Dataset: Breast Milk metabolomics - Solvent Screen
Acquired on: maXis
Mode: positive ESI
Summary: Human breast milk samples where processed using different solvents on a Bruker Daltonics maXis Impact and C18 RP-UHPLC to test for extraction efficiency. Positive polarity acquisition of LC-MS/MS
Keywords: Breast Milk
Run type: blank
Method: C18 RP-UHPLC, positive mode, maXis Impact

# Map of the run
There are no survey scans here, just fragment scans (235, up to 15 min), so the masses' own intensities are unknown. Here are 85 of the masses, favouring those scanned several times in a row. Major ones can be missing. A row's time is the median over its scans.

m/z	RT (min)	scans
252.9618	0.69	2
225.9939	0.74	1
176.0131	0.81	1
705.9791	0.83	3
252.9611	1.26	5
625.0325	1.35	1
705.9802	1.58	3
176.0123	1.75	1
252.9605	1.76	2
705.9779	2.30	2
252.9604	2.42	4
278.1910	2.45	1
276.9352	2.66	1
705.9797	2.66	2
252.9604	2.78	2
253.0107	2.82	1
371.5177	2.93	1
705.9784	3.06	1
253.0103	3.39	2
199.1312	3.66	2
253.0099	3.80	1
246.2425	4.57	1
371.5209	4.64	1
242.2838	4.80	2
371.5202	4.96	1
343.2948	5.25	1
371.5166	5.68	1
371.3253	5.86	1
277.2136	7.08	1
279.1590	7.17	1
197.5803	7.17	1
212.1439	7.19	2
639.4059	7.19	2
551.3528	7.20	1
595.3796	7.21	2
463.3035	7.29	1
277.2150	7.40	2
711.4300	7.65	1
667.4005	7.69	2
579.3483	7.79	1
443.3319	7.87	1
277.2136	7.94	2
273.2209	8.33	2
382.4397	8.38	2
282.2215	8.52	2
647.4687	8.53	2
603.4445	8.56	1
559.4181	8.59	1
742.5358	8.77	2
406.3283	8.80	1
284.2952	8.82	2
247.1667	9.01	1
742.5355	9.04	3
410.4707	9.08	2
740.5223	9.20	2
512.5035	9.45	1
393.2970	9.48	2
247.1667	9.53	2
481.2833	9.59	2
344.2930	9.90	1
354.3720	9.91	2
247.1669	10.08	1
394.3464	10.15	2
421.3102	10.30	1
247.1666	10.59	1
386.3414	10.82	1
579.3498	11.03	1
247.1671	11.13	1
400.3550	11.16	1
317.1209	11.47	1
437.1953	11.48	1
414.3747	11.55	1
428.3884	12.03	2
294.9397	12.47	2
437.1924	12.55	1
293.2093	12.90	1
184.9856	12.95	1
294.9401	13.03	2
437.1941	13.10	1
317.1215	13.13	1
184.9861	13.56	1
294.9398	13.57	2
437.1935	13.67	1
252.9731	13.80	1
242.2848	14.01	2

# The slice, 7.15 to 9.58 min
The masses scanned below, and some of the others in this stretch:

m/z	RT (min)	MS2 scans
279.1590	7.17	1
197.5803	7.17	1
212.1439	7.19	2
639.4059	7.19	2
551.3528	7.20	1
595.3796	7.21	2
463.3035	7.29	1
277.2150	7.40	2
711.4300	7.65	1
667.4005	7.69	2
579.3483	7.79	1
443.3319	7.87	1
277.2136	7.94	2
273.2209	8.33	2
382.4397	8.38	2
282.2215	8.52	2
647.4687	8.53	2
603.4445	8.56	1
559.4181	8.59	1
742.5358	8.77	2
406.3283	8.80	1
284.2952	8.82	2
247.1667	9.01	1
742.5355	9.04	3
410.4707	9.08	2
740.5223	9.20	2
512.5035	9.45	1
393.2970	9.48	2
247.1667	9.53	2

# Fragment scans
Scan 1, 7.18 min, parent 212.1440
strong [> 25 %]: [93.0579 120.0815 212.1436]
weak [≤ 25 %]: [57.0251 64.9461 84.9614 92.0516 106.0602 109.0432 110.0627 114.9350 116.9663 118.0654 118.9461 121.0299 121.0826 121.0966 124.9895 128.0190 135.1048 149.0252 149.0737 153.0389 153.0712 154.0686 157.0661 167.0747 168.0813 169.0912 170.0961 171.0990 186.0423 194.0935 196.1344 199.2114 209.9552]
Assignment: C15H18N+; most likely C15H17N as [M+H]+. No structure assigned. (p = 0.83).
Peak formulas, by exact mass: 212.1436 = C15H18N+ precursor; 170.0961 = C12H12N+ loss of C3H6; 168.0813 = C12H10N+ loss of C3H8; 153.0712 = C12H9+ loss of C3H9N; 120.0815 = C8H10N+ loss of C7H8; 118.0654 = C8H8N+ loss of C7H10
Possible structures for C15H17N [M+H]+ (probability): N-phenyl-4-propan-2-ylaniline, CC(C)c1ccc(Nc2ccccc2)cc1: 31%; something else: 69%

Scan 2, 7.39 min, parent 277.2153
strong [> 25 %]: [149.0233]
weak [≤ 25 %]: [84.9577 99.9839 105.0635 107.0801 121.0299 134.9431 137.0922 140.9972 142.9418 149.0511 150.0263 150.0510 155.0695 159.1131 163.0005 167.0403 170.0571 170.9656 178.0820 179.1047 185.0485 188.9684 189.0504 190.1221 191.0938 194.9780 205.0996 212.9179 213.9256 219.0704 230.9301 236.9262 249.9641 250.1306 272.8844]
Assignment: Composition C18H29O2+; not identified further. This scan alone may not settle the call. Much of the strong signal is not assigned to this ion.

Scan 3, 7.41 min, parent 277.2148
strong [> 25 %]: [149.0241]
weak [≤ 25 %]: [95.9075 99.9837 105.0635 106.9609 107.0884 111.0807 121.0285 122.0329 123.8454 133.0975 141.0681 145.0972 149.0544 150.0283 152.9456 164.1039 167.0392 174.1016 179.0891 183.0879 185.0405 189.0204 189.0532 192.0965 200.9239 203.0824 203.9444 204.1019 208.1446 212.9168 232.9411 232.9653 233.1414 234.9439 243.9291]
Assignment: Composition C18H29O2+; not identified further. This scan alone may not settle the call. Much of the strong signal is not assigned to this ion.

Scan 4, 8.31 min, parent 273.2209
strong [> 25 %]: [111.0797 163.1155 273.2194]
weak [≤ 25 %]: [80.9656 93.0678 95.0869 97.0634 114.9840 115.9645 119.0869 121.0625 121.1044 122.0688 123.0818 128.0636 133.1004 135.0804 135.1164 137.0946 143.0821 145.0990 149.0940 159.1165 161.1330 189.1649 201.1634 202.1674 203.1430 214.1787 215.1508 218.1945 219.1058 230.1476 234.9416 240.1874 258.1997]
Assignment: Composition C19H29O+; not identified further.

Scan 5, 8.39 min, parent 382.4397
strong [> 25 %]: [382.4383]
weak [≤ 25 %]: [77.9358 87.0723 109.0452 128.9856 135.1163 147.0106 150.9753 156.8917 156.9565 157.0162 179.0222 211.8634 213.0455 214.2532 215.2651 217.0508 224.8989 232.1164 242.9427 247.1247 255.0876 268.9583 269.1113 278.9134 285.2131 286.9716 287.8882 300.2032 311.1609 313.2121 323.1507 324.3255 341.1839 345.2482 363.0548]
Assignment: Ion formula probably C26H56N+.

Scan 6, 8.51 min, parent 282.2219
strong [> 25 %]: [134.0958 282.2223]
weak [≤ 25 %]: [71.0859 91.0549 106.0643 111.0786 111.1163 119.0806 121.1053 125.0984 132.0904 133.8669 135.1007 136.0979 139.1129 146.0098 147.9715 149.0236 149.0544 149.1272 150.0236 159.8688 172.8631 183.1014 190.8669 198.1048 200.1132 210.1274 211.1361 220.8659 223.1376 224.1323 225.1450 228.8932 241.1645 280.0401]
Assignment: C20H28N+; most likely C20H27N as [M+H]+. No structure assigned. (p = 0.93).
Peak formulas, by exact mass: 282.2223 = C20H28N+ precursor; 210.1274 = C15H16N+ loss of C5H12; 134.0958 = C9H12N+; 111.1163 = C8H15+; 106.0643 = C7H8N+; 91.0549 = C7H7+; 71.0859 = C5H11+
Possible structures for C20H27N [M+H]+ (probability): DBDPA, CC(C)(C)c1ccc(Nc2ccc(C(C)(C)C)cc2)cc1: 19%; something else: 81%

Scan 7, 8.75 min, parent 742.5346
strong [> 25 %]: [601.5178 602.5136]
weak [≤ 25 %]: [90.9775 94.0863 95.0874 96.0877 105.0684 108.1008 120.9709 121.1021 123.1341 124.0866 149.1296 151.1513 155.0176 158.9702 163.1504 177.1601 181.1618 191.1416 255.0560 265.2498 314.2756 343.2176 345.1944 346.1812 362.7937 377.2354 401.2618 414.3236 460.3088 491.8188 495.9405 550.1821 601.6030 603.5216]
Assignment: phosphatidylethanolamine; PE 36:3; C41H76NO8P; [M+H]+.
Peak formulas, by exact mass: 602.5136 = C38H68NO4+; 601.5178 = C39H69O4+; 414.3236 = C23H44NO5+; 346.1812 = C23H24NO2+; 265.2498 = C18H33O+; 191.1416 = C13H19O+; 158.9702 = CH4O7P+; 121.1021 = C9H13+; 105.0684 = C8H9+

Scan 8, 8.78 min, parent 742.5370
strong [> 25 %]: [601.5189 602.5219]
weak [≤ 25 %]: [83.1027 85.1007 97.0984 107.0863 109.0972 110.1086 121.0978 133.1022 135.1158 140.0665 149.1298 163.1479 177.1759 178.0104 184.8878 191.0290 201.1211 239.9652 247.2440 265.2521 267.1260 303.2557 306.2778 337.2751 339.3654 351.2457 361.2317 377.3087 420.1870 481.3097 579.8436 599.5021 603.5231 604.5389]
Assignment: Level 3: PE 36:3 | C41H76NO8P | [M+H]+. Sum composition; the individual chains are not resolved.
Peak formulas, by exact mass: 602.5219 = C35H73NO4P+; 601.5189 = C39H69O4+; 599.5021 = C39H67O4+; 481.3097 = C27H46O5P+; 337.2751 = C21H37O3+; 306.2778 = C20H36NO+; 265.2521 = C18H33O+; 247.2440 = C18H31+; 178.0104 = CH9NO7P+; 163.1479 = C12H19+; 135.1158 = C10H15+; 133.1022 = C10H13+; 107.0863 = C8H11+; 85.1007 = C6H13+

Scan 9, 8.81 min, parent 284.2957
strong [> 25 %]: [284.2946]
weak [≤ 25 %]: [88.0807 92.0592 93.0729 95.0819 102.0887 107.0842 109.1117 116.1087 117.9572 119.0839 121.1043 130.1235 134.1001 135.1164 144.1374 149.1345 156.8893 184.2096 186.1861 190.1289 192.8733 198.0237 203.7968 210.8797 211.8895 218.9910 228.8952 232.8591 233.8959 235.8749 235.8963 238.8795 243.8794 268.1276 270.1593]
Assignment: Ion formula probably C18H38NO+.

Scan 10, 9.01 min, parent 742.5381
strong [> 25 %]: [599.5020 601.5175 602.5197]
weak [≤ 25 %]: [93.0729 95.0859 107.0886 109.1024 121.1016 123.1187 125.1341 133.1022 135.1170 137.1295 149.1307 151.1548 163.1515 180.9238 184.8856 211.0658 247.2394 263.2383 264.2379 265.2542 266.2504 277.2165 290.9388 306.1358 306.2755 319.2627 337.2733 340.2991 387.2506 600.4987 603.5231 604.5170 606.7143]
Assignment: phosphatidylethanolamine; PE 36:3; C41H76NO8P; [M+H]+. Sum composition; the individual chains are not resolved.
Peak formulas, by exact mass: 601.5175 = C39H69O4+; 600.4987 = C38H66NO4+; 599.5020 = C39H67O4+; 340.2991 = C24H38N+; 337.2733 = C21H37O3+; 319.2627 = C21H35O2+; 306.1358 = C16H20NO5+; 277.2165 = C18H29O2+; 265.2542 = C18H33O+; 263.2383 = C18H31O+; 247.2394 = C18H31+; 149.1307 = C11H17+; 135.1170 = C10H15+; 133.1022 = C10H13+; 121.1016 = C9H13+; 109.1024 = C8H13+; 95.0859 = C7H11+

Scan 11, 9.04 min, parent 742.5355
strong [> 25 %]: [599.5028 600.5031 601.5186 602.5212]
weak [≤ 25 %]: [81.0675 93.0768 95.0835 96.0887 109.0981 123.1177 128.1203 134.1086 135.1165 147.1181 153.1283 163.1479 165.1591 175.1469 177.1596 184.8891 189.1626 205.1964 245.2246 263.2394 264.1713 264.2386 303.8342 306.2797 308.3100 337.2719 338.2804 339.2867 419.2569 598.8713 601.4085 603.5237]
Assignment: Lipid: PE 36:3 (C41H76NO8P, [M+H]+). Only the total of carbons and double bonds is known.
Peak formulas, by exact mass: 602.5212 = C35H73NO4P+; 601.5186 = C39H69O4+; 599.5028 = C39H67O4+; 419.2569 = C21H40O6P+; 339.2867 = C21H39O3+; 337.2719 = C21H37O3+; 306.2797 = C20H36NO+; 264.1713 = C12H27NO3P+; 245.2246 = C18H29+; 205.1964 = C15H25+; 189.1626 = C14H21+; 175.1469 = C13H19+; 163.1479 = C12H19+; 153.1283 = C10H17O+; 147.1181 = C11H15+; 135.1165 = C10H15+; 123.1177 = C9H15+

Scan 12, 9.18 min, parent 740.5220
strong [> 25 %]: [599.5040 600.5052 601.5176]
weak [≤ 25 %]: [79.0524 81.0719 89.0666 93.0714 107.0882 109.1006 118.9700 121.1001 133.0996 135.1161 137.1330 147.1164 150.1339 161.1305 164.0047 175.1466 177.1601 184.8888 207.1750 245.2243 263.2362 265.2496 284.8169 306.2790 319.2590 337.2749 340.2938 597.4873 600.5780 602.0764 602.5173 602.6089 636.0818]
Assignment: phosphatidylethanolamine; PE 36:4; C41H74NO8P; [M+H]+. Sum composition; the individual chains are not resolved.
Peak formulas, by exact mass: 601.5176 = C39H69O4+; 599.5040 = C39H67O4+; 337.2749 = C21H37O3+; 306.2790 = C20H36NO+; 265.2496 = C18H33O+; 263.2362 = C18H31O+; 245.2243 = C18H29+; 207.1750 = C14H23O+; 175.1466 = C13H19+; 147.1164 = C11H15+; 137.1330 = C10H17+; 135.1161 = C10H15+; 121.1001 = C9H13+; 109.1006 = C8H13+

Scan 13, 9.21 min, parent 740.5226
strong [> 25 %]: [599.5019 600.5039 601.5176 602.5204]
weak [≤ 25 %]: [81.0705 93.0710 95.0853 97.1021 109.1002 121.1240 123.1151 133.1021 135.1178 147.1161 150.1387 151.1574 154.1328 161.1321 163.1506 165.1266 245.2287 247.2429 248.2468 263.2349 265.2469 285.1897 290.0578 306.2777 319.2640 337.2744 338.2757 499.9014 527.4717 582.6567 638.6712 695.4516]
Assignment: Lipid: PE 36:4 (C41H74NO8P, [M+H]+). Sum composition; the individual chains are not resolved.
Peak formulas, by exact mass: 601.5176 = C39H69O4+; 599.5019 = C39H67O4+; 337.2744 = C21H37O3+; 319.2640 = C21H35O2+; 306.2777 = C20H36NO+; 263.2349 = C18H31O+; 247.2429 = C18H31+; 165.1266 = C11H17O+; 161.1321 = C12H17+; 147.1161 = C11H15+; 135.1178 = C10H15+; 133.1021 = C10H13+; 123.1151 = C9H15+; 109.1002 = C8H13+; 97.1021 = C7H13+; 95.0853 = C7H11+; 93.0710 = C7H9+; 81.0705 = C6H9+

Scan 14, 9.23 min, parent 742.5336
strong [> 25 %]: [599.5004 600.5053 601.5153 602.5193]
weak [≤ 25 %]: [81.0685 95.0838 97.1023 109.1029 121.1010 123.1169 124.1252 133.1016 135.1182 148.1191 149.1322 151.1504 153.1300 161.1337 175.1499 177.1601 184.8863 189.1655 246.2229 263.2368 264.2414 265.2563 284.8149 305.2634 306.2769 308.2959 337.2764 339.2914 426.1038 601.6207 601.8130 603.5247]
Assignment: phosphatidylethanolamine; PE 36:3; C41H76NO8P; [M+H]+. Sum composition; the individual chains are not resolved.
Peak formulas, by exact mass: 601.5153 = C39H69O4+; 600.5053 = C35H71NO4P+; 599.5004 = C39H67O4+; 308.2959 = C20H38NO+; 306.2769 = C20H36NO+; 263.2368 = C18H31O+; 246.2229 = C17H28N+; 161.1337 = C12H17+; 149.1322 = C11H17+; 135.1182 = C10H15+; 133.1016 = C10H13+; 123.1169 = C9H15+; 121.1010 = C9H13+; 97.1023 = C7H13+; 81.0685 = C6H9+

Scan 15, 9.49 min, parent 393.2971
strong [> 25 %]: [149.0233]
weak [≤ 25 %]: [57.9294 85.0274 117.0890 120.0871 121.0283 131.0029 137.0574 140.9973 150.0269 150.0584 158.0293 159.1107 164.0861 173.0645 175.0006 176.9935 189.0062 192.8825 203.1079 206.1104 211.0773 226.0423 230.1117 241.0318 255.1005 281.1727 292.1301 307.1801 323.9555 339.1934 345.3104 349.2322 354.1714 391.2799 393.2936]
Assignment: Ion formula probably C22H42NaO4+. This spectrum alone may not be enough to confirm it.

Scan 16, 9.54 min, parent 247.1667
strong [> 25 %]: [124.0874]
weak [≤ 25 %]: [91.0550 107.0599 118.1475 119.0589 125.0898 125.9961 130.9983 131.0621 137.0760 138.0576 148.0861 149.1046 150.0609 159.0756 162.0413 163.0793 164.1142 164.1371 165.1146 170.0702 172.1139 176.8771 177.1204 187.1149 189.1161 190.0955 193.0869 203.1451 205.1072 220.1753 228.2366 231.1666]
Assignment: Ion formula probably C12H19N6+. This scan alone may not settle the call. (p = 0.86).
Peak formulas, by exact mass: 165.1146 = C8H13N4+ loss of C4H6N2; 148.0861 = C8H10N3+ loss of C4H9N3; 124.0874 = C6H10N3+; 119.0589 = C7H7N2+; 107.0599 = C6H7N2+; 91.0550 = C7H7+

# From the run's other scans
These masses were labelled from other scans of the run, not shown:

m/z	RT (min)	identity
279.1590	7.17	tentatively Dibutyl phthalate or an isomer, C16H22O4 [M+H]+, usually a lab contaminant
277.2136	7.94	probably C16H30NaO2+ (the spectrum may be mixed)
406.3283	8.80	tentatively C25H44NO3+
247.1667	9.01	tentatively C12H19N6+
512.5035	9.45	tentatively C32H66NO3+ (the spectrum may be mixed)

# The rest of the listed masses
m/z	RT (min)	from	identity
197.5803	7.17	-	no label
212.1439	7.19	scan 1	probably C15H17N [M+H]+
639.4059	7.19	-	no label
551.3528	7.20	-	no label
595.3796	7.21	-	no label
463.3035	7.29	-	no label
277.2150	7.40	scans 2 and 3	probably C18H29O2+ (the spectrum may be mixed)
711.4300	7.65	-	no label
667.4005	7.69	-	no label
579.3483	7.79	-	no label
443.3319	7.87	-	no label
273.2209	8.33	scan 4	probably C19H29O+
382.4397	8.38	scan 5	tentatively C26H56N+
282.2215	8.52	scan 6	probably C20H27N [M+H]+
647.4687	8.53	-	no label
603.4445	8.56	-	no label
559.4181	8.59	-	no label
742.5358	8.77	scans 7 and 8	PE 36:3, C41H76NO8P [M+H]+
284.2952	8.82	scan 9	tentatively C18H38NO+
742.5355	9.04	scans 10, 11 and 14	PE 36:3, C41H76NO8P [M+H]+
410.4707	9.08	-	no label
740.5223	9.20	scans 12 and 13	PE 36:4, C41H74NO8P [M+H]+
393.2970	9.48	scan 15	tentatively C22H42NaO4+
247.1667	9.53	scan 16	tentatively C12H19N6+